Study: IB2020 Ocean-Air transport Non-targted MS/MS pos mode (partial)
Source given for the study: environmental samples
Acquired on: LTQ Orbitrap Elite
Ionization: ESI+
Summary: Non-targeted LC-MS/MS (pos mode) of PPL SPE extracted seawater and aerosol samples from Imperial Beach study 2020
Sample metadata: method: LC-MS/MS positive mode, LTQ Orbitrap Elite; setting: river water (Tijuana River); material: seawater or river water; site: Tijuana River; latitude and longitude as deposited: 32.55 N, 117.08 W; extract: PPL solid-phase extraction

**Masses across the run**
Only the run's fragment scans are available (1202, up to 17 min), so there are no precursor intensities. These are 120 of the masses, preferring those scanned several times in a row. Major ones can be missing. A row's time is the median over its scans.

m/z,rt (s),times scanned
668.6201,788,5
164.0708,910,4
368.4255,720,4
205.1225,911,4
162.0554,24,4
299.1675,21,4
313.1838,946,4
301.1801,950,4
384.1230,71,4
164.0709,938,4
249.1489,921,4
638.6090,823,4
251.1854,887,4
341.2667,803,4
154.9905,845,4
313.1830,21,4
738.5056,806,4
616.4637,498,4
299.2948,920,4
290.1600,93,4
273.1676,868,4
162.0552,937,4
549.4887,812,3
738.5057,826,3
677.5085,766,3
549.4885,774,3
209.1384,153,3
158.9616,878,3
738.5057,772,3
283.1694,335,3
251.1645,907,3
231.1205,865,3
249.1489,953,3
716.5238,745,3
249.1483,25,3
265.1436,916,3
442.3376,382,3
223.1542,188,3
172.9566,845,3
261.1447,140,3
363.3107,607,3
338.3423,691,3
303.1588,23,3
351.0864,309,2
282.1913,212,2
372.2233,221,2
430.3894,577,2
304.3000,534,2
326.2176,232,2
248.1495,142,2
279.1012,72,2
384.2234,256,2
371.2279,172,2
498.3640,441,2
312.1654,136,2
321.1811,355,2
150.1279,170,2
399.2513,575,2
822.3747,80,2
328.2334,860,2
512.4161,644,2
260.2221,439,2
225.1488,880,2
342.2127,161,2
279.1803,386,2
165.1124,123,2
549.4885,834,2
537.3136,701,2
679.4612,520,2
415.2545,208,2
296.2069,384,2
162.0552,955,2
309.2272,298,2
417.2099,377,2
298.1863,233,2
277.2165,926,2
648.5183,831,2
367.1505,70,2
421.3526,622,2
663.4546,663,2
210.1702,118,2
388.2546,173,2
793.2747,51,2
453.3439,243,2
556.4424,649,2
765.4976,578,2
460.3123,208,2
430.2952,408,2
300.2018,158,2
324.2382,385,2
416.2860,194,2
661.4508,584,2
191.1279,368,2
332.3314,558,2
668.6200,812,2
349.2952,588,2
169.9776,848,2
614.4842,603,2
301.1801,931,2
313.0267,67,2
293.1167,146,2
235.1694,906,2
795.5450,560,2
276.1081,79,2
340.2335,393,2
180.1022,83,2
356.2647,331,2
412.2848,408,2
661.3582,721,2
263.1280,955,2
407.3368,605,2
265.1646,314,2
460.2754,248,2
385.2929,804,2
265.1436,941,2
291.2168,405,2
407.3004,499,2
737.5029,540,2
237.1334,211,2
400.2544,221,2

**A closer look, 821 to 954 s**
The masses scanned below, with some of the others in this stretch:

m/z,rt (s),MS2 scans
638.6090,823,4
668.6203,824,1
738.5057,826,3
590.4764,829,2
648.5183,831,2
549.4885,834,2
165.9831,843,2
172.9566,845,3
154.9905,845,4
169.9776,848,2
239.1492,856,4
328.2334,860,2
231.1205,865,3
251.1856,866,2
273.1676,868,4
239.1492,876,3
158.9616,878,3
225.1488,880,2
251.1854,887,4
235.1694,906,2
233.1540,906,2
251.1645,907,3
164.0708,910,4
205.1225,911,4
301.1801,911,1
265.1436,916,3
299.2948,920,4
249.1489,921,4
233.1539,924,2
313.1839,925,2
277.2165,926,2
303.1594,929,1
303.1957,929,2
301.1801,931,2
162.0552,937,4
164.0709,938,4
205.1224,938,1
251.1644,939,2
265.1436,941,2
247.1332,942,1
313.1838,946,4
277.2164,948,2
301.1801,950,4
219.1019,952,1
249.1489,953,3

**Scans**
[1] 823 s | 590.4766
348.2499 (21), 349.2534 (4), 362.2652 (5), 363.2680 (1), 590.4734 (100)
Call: Likely formula C34H65NO5 ([M+Na]+, ion C34H65NNaO5+). (p = 0.99). Class: Carboxylic acids and derivatives.
Peaks:
  m/z 348.2499 C19H35NNaO3+
  m/z 362.2652 C20H37NNaO3+
  m/z 590.4734 C34H65NNaO5+ (precursor)

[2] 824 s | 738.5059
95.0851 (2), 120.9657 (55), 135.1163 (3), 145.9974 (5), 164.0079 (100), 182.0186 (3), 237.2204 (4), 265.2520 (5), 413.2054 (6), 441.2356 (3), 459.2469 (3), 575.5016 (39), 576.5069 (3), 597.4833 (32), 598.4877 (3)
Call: Likely formula C39H74NO8P ([M+Na]+, ion C39H74NNaO8P+). (p = 0.92).
Peaks:
  m/z 145.9974 C2H6NNaO3P+
  m/z 164.0079 C2H8NNaO4P+
  m/z 237.2204 C16H29O+
  m/z 265.2520 C18H33O+
  m/z 413.2054 C19H35NaO6P+
  m/z 575.5016 C37H67O4+

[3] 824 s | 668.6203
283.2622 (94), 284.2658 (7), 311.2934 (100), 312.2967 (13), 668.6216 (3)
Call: Ion formula probably C41H82NO5+.
Peaks:
  m/z 283.2622 C18H35O2+
  m/z 311.2934 C20H39O2+
  m/z 668.6216 C41H82NO5+ (precursor)

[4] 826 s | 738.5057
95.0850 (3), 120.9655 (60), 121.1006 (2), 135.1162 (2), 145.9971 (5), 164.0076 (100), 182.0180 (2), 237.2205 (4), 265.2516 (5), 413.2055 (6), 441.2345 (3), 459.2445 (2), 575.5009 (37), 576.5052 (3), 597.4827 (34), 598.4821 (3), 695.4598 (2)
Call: Likely formula C39H74NO8P ([M+Na]+, ion C39H74NNaO8P+). (p = 0.92).
Peaks:
  m/z 145.9971 C2H6NNaO3P+
  m/z 164.0076 C2H8NNaO4P+
  m/z 237.2205 C16H29O+
  m/z 265.2516 C18H33O+
  m/z 413.2055 C19H35NaO6P+
  m/z 575.5009 C37H67O4+
  m/z 597.4827 C37H66NaO4+

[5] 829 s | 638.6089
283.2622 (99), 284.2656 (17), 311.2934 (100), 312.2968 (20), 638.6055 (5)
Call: Ion formula probably C40H80NO4+. (p = 0.85).
Peaks:
  m/z 283.2622 C18H35O2+
  m/z 311.2934 C20H39O2+
  m/z 638.6055 C40H80NO4+ (precursor)

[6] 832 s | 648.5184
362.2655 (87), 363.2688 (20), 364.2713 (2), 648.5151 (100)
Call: Ion formula probably C37H71NNaO6+. (p = 0.52).
Peaks:
  m/z 362.2655 C20H37NNaO3+
  m/z 648.5151 C37H71NNaO6+ (precursor)

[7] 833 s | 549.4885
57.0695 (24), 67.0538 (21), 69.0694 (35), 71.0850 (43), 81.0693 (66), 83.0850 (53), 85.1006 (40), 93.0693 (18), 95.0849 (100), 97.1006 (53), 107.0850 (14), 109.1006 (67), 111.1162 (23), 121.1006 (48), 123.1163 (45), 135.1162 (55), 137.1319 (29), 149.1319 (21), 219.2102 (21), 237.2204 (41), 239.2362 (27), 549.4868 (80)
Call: The ion is C35H65O4+. (p = 1.00). Class: Glycerolipids.
Peaks:
  m/z 57.0695 C4H9+
  m/z 67.0538 C5H7+
  m/z 69.0694 C5H9+
  m/z 71.0850 C5H11+
  m/z 81.0693 C6H9+
  m/z 83.0850 C6H11+
  m/z 85.1006 C6H13+
  m/z 93.0693 C7H9+
  m/z 95.0849 C7H11+
  m/z 97.1006 C7H13+
  m/z 107.0850 C8H11+
  m/z 109.1006 C8H13+
  m/z 111.1162 C8H15+
  m/z 121.1006 C9H13+
  m/z 123.1163 C9H15+
  m/z 135.1162 C10H15+
  m/z 137.1319 C10H17+
  m/z 149.1319 C11H17+
  m/z 219.2102 C16H27+
  m/z 237.2204 C16H29O+
  m/z 239.2362 C16H31O+
  m/z 549.4868 C35H65O4+ (precursor)

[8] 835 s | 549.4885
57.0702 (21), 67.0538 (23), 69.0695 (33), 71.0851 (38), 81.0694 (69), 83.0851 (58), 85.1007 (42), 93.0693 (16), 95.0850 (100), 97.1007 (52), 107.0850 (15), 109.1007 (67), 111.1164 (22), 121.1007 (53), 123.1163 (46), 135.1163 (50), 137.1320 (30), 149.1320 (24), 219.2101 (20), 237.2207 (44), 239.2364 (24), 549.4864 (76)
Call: The ion is C35H65O4+. (p = 1.00). Class: Glycerolipids.
Peaks:
  m/z 57.0702 C4H9+
  m/z 67.0538 C5H7+
  m/z 69.0695 C5H9+
  m/z 71.0851 C5H11+
  m/z 81.0694 C6H9+
  m/z 83.0851 C6H11+
  m/z 85.1007 C6H13+
  m/z 93.0693 C7H9+
  m/z 95.0850 C7H11+
  m/z 97.1007 C7H13+
  m/z 107.0850 C8H11+
  m/z 109.1007 C8H13+
  m/z 111.1164 C8H15+
  m/z 121.1007 C9H13+
  m/z 123.1163 C9H15+
  m/z 135.1163 C10H15+
  m/z 137.1320 C10H17+
  m/z 149.1320 C11H17+
  m/z 219.2101 C16H27+
  m/z 237.2207 C16H29O+
  m/z 239.2364 C16H31O+
  m/z 549.4864 C35H65O4+ (precursor)

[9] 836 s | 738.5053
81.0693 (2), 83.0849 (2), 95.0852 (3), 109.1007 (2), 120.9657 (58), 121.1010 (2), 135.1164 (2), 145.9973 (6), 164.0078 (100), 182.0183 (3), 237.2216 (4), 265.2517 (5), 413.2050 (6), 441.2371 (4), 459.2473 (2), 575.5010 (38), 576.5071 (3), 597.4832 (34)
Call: Likely formula C39H74NO8P ([M+Na]+, ion C39H74NNaO8P+). (p = 0.90). Class: Glycerophospholipids.
Peaks:
  m/z 145.9973 C2H6NNaO3P+
  m/z 164.0078 C2H8NNaO4P+
  m/z 265.2517 C18H33O+
  m/z 413.2050 C19H35NaO6P+
  m/z 575.5010 C37H67O4+

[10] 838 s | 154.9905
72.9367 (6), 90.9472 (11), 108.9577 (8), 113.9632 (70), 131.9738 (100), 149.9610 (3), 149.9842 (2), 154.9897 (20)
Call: Reads as inorganic or metal-containing ion. (p = 0.80)

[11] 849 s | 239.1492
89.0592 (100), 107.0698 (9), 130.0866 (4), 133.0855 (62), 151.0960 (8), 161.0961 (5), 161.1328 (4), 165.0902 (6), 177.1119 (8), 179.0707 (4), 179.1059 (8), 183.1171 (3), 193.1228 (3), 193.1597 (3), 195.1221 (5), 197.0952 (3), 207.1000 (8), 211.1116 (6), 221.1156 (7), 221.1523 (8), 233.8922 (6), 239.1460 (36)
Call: The ion is C10H23O6+. (p = 1.00). Class: Organooxygen compounds. Possibly formed in the source.
Peaks:
  m/z 89.0592 C4H9O2+
  m/z 107.0698 C4H11O3+
  m/z 133.0855 C6H13O3+
  m/z 151.0960 C6H15O4+ (C4H8O2 lost)
  m/z 177.1119 C8H17O4+ (C2H6O2 lost)
  m/z 195.1221 C8H19O5+ (C2H4O lost)
  m/z 239.1460 C10H23O6+ (precursor)

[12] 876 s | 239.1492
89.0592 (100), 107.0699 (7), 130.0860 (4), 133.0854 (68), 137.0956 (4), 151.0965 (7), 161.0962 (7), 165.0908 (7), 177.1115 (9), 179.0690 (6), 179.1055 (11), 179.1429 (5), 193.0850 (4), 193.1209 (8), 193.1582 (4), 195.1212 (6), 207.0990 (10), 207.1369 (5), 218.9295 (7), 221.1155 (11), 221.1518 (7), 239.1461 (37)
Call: The ion is C10H23O6+. Possibly formed in the source. (p = 1.00).
Peaks:
  m/z 89.0592 C4H9O2+
  m/z 107.0699 C4H11O3+
  m/z 133.0854 C6H13O3+
  m/z 137.0956 C9H13O+
  m/z 151.0965 C6H15O4+ (C4H8O2 lost)
  m/z 177.1115 C8H17O4+ (C2H6O2 lost)
  m/z 195.1212 C8H19O5+ (C2H4O lost)
  m/z 239.1461 C10H23O6+ (precursor)

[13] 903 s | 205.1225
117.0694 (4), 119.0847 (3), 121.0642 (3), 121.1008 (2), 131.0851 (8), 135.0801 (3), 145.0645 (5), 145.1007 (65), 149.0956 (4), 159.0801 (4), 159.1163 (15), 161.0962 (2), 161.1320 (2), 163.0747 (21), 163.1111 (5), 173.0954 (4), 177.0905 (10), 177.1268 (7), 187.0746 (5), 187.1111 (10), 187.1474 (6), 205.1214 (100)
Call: The ion is C13H17O2+. (p = 1.00).
Peaks:
  m/z 117.0694 C9H9+ (C4H8O2 lost)
  m/z 119.0847 C9H11+ (C4H6O2 lost)
  m/z 121.0642 C8H9O+ (C5H8O lost)
  m/z 131.0851 C10H11+ (C3H6O2 lost)
  m/z 135.0801 C9H11O+ (C4H6O lost)
  m/z 145.0645 C10H9O+ (C3H8O lost)
  m/z 145.1007 C11H13+ (C2H4O2 lost)
  m/z 149.0956 C10H13O+ (C3H4O lost)
  m/z 159.0801 C11H11O+ (C2H6O lost)
  m/z 159.1163 C12H15+ (CH2O2 lost)
  m/z 163.0747 C10H11O2+ (C3H6 lost)
  m/z 163.1111 C11H15O+ (C2H2O lost)
  m/z 173.0954 C12H13O+ (CH4O lost)
  m/z 177.0905 C11H13O2+ (C2H4 lost)
  m/z 177.1268 C12H17O+ (CO lost)
  m/z 187.1111 C13H15O+ (H2O lost)
  m/z 205.1214 C13H17O2+ (precursor)

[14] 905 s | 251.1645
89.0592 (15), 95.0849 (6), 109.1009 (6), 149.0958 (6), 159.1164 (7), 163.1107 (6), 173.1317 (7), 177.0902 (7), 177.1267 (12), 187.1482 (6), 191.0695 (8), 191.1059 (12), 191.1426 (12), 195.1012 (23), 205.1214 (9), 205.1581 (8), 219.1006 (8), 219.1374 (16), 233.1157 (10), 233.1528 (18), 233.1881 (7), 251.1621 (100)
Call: The ion is C15H23O3+. (p = 1.00).
Peaks:
  m/z 95.0849 C7H11+
  m/z 109.1009 C8H13+
  m/z 149.0958 C10H13O+
  m/z 159.1164 C12H15+ (C3H8O3 lost)
  m/z 163.1107 C11H15O+ (C4H8O2 lost)
  m/z 173.1317 C13H17+ (C2H6O3 lost)
  m/z 177.0902 C11H13O2+ (C4H10O lost)
  m/z 177.1267 C12H17O+ (C3H6O2 lost)
  m/z 187.1482 C14H19+ (CH2O2 + H2O lost)
  m/z 191.1059 C12H15O2+ (C3H8O lost)
  m/z 191.1426 C13H19O+ (C2H4O2 lost)
  m/z 195.1012 C11H15O3+ (C4H8 lost)
  m/z 205.1214 C13H17O2+ (C2H6O lost)
  m/z 205.1581 C14H21O+ (CH2O2 lost)
  m/z 219.1374 C14H19O2+ (CH4O lost)
  m/z 233.1528 C15H21O2+ (H2O lost)
  m/z 251.1621 C15H23O3+ (precursor)

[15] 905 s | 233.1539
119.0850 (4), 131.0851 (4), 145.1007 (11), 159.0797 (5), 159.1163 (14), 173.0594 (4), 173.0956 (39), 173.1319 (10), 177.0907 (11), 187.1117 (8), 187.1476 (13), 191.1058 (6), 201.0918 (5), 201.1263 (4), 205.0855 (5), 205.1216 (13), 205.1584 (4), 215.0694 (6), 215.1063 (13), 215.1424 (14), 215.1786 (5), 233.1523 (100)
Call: The ion is C15H21O2+. (p = 1.00).
Peaks:
  m/z 119.0850 C9H11+
  m/z 131.0851 C10H11+
  m/z 145.1007 C11H13+ (C4H8O2 lost)
  m/z 159.0797 C11H11O+ (C4H10O lost)
  m/z 159.1163 C12H15+ (C3H6O2 lost)
  m/z 173.0956 C12H13O+ (C3H8O lost)
  m/z 173.1319 C13H17+ (C2H4O2 lost)
  m/z 177.0907 C11H13O2+ (C4H8 lost)
  m/z 187.1117 C13H15O+ (C2H6O lost)
  m/z 187.1476 C14H19+ (CH2O2 lost)
  m/z 191.1058 C12H15O2+ (C3H6 lost)
  m/z 201.1263 C14H17O+ (CH4O lost)
  m/z 205.1216 C13H17O2+ (C2H4 lost)
  m/z 205.1584 C14H21O+ (CO lost)
  m/z 215.1424 C15H19O+ (H2O lost)
  m/z 233.1523 C15H21O2+ (precursor)

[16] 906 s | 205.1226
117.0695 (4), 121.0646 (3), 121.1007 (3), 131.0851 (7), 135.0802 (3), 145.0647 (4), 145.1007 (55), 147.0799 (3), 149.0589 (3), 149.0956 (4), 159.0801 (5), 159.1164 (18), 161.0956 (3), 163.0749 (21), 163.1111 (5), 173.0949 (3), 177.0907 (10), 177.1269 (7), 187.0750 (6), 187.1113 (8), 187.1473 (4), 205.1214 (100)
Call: The ion is C13H17O2+. (p = 1.00).
Peaks:
  m/z 117.0695 C9H9+ (C4H8O2 lost)
  m/z 121.0646 C8H9O+ (C5H8O lost)
  m/z 121.1007 C9H13+ (C4H4O2 lost)
  m/z 131.0851 C10H11+ (C3H6O2 lost)
  m/z 135.0802 C9H11O+ (C4H6O lost)
  m/z 145.0647 C10H9O+ (C3H8O lost)
  m/z 145.1007 C11H13+ (C2H4O2 lost)
  m/z 147.0799 C10H11O+ (C3H6O lost)
  m/z 149.0589 C9H9O2+ (C4H8 lost)
  m/z 149.0956 C10H13O+ (C3H4O lost)
  m/z 159.0801 C11H11O+ (C2H6O lost)
  m/z 159.1164 C12H15+ (CH2O2 lost)
  m/z 161.0956 C11H13O+ (C2H4O lost)
  m/z 163.0749 C10H11O2+ (C3H6 lost)
  m/z 163.1111 C11H15O+ (C2H2O lost)
  m/z 173.0949 C12H13O+ (CH4O lost)
  m/z 177.0907 C11H13O2+ (C2H4 lost)
  m/z 177.1269 C12H17O+ (CO lost)
  m/z 187.1113 C13H15O+ (H2O lost)
  m/z 205.1214 C13H17O2+ (precursor)

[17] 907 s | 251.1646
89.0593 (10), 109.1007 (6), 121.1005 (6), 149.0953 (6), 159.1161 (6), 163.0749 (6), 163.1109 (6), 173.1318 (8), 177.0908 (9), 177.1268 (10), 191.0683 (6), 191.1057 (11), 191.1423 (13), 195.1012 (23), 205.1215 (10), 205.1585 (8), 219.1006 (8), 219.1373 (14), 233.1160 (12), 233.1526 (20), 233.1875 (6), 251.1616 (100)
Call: The ion is C15H23O3+. (p = 1.00).
Peaks:
  m/z 109.1007 C8H13+
  m/z 121.1005 C9H13+
  m/z 149.0953 C10H13O+
  m/z 159.1161 C12H15+ (C3H8O3 lost)
  m/z 163.0749 C10H11O2+ (C5H12O lost)
  m/z 163.1109 C11H15O+ (C4H8O2 lost)
  m/z 173.1318 C13H17+ (C2H6O3 lost)
  m/z 177.0908 C11H13O2+ (C4H10O lost)
  m/z 177.1268 C12H17O+ (C3H6O2 lost)
  m/z 191.1057 C12H15O2+ (C3H8O lost)
  m/z 191.1423 C13H19O+ (C2H4O2 lost)
  m/z 195.1012 C11H15O3+ (C4H8 lost)
  m/z 205.1215 C13H17O2+ (C2H6O lost)
  m/z 205.1585 C14H21O+ (CH2O2 lost)
  m/z 219.1373 C14H19O2+ (CH4O lost)
  m/z 233.1526 C15H21O2+ (H2O lost)
  m/z 251.1616 C15H23O3+ (precursor)

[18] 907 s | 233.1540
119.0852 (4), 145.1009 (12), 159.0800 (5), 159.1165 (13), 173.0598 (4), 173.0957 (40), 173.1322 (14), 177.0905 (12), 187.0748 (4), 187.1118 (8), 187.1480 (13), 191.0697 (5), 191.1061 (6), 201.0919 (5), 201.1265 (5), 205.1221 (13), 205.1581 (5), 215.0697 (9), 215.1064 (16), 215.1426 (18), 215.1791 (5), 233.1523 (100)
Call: The ion is C15H21O2+. (p = 1.00).
Peaks:
  m/z 119.0852 C9H11+
  m/z 145.1009 C11H13+ (C4H8O2 lost)
  m/z 159.0800 C11H11O+ (C4H10O lost)
  m/z 159.1165 C12H15+ (C3H6O2 lost)
  m/z 173.0957 C12H13O+ (C3H8O lost)
  m/z 173.1322 C13H17+ (C2H4O2 lost)
  m/z 177.0905 C11H13O2+ (C4H8 lost)
  m/z 187.1118 C13H15O+ (C2H6O lost)
  m/z 187.1480 C14H19+ (CH2O2 lost)
  m/z 191.1061 C12H15O2+ (C3H6 lost)
  m/z 201.1265 C14H17O+ (CH4O lost)
  m/z 205.1221 C13H17O2+ (C2H4 lost)
  m/z 205.1581 C14H21O+ (CO lost)
  m/z 215.1426 C15H19O+ (H2O lost)
  m/z 233.1523 C15H21O2+ (precursor)

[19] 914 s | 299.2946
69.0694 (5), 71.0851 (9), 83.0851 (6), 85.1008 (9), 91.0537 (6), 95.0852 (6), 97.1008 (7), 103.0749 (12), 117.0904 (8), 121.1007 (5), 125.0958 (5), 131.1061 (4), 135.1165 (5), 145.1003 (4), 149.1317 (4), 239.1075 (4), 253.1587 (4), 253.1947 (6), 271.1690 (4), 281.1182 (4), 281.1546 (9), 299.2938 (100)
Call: Likely formula C19H38O2 ([M+H]+, ion C19H39O2+). (p = 0.97).
Peaks:
  m/z 69.0694 C5H9+
  m/z 71.0851 C5H11+
  m/z 83.0851 C6H11+
  m/z 85.1008 C6H13+
  m/z 95.0852 C7H11+
  m/z 97.1008 C7H13+
  m/z 103.0749 C5H11O2+
  m/z 117.0904 C6H13O2+
  m/z 121.1007 C9H13+
  m/z 125.0958 C8H13O+
  m/z 131.1061 C7H15O2+
  m/z 135.1165 C10H15+
  m/z 149.1317 C11H17+
  m/z 299.2938 C19H39O2+ (precursor)
Candidates for C19H38O2 [M+H]+, with the chance of each:
  Methyl stearate, CCCCCCCCCCCCCCCCCC(=O)OC 0.26
  other 0.74

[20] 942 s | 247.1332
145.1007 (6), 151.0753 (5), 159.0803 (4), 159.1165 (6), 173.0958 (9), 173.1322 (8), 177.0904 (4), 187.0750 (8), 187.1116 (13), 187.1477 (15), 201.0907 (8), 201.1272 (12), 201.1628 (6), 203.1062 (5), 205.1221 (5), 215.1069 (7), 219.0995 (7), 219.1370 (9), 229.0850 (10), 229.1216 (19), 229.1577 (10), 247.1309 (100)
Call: The ion is C15H19O3+. (p = 1.00).
Peaks:
  m/z 145.1007 C11H13+
  m/z 151.0753 C9H11O2+ (C6H8O lost)
  m/z 159.0803 C11H11O+ (C4H8O2 lost)
  m/z 159.1165 C12H15+ (C3H4O3 lost)
  m/z 173.0958 C12H13O+ (C3H6O2 lost)
  m/z 173.1322 C13H17+ (C2H2O3 lost)
  m/z 177.0904 C11H13O2+ (C4H6O lost)
  m/z 187.0750 C12H11O2+ (C3H8O lost)
  m/z 187.1116 C13H15O+ (C2H4O2 lost)
  m/z 201.0907 C13H13O2+ (C2H6O lost)
  m/z 201.1272 C14H17O+ (CH2O2 lost)
  m/z 203.1062 C13H15O2+ (C2H4O lost)
  m/z 205.1221 C13H17O2+ (C2H2O lost)
  m/z 219.1370 C14H19O2+ (CO lost)
  m/z 229.1216 C15H17O2+ (H2O lost)
  m/z 247.1309 C15H19O3+ (precursor)

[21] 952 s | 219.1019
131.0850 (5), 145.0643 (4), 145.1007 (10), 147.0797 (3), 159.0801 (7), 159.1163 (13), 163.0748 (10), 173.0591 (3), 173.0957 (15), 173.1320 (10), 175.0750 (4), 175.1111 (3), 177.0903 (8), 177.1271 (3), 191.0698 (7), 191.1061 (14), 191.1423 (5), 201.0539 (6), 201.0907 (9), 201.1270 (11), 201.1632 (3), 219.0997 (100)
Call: The ion is C13H15O3+. (p = 1.00).
Peaks:
  m/z 131.0850 C10H11+ (C3H4O3 lost)
  m/z 145.0643 C10H9O+ (C3H6O2 lost)
  m/z 145.1007 C11H13+ (C2H2O3 lost)
  m/z 147.0797 C10H11O+ (C3H4O2 lost)
  m/z 159.0801 C11H11O+ (C2H4O2 lost)
  m/z 163.0748 C10H11O2+ (C3H4O lost)
  m/z 173.0591 C11H9O2+ (C2H6O lost)
  m/z 173.0957 C12H13O+ (CH2O2 lost)
  m/z 175.0750 C11H11O2+ (C2H4O lost)
  m/z 175.1111 C12H15O+ (CO2 lost)
  m/z 177.0903 C11H13O2+ (C2H2O lost)
  m/z 191.0698 C11H11O3+ (C2H4 lost)
  m/z 191.1061 C12H15O2+ (CO lost)
  m/z 201.0907 C13H13O2+ (H2O lost)
  m/z 219.0997 C13H15O3+ (precursor)

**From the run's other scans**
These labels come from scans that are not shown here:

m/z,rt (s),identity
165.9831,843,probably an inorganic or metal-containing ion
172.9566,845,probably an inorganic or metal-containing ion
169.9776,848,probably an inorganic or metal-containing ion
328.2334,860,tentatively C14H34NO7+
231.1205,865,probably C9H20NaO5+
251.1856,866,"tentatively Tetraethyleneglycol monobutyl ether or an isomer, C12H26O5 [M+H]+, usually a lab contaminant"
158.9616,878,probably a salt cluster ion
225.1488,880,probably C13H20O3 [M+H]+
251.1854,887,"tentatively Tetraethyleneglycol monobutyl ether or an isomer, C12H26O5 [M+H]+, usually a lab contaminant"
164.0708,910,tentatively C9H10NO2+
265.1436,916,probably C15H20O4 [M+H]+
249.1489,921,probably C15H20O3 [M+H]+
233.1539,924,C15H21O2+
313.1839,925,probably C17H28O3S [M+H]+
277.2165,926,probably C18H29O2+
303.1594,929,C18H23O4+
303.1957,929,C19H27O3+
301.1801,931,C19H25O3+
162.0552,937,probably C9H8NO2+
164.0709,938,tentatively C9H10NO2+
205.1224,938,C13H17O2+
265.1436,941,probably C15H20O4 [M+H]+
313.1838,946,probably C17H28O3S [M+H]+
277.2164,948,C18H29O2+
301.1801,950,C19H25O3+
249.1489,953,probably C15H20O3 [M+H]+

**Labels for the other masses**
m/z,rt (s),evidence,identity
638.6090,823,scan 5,tentatively C40H80NO4+
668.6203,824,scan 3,tentatively C41H82NO5+
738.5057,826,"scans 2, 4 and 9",probably C39H74NO8P [M+Na]+
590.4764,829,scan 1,probably C34H65NO5 [M+Na]+
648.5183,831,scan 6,tentatively C37H71NNaO6+
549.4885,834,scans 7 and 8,C35H65O4+
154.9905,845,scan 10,probably an inorganic or metal-containing ion
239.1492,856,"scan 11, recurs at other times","C10H23O6+ (perhaps background, or a peak's tail)"
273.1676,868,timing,"probably [M+Na]+ of the molecule that gives 251.1856 (tentatively Tetraethyleneglycol monobutyl ether or an isomer), usually a lab contaminant"
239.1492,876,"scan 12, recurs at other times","C10H23O6+ (perhaps background, or a peak's tail)"
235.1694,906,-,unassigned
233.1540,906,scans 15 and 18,C15H21O2+
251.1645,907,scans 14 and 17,C15H23O3+
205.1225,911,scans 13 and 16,C13H17O2+
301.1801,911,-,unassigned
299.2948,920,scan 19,probably C19H38O2 [M+H]+
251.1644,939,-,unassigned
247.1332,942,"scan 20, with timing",probably [M+H-H2O]+ of the molecule that gives 265.1436 (C15H20O4)
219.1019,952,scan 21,C13H15O3+

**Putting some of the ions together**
- At 866 s, 2 masses probably come from one molecule, tentatively Tetraethyleneglycol monobutyl ether or an isomer (C12H26O5), usually a lab contaminant: 251.1856 [M+H]+ and 273.1676 [M+Na]+.
- At 941 s, 2 masses probably come from one molecule, C15H20O4: 265.1436 [M+H]+ and 247.1332 [M+H-H2O]+.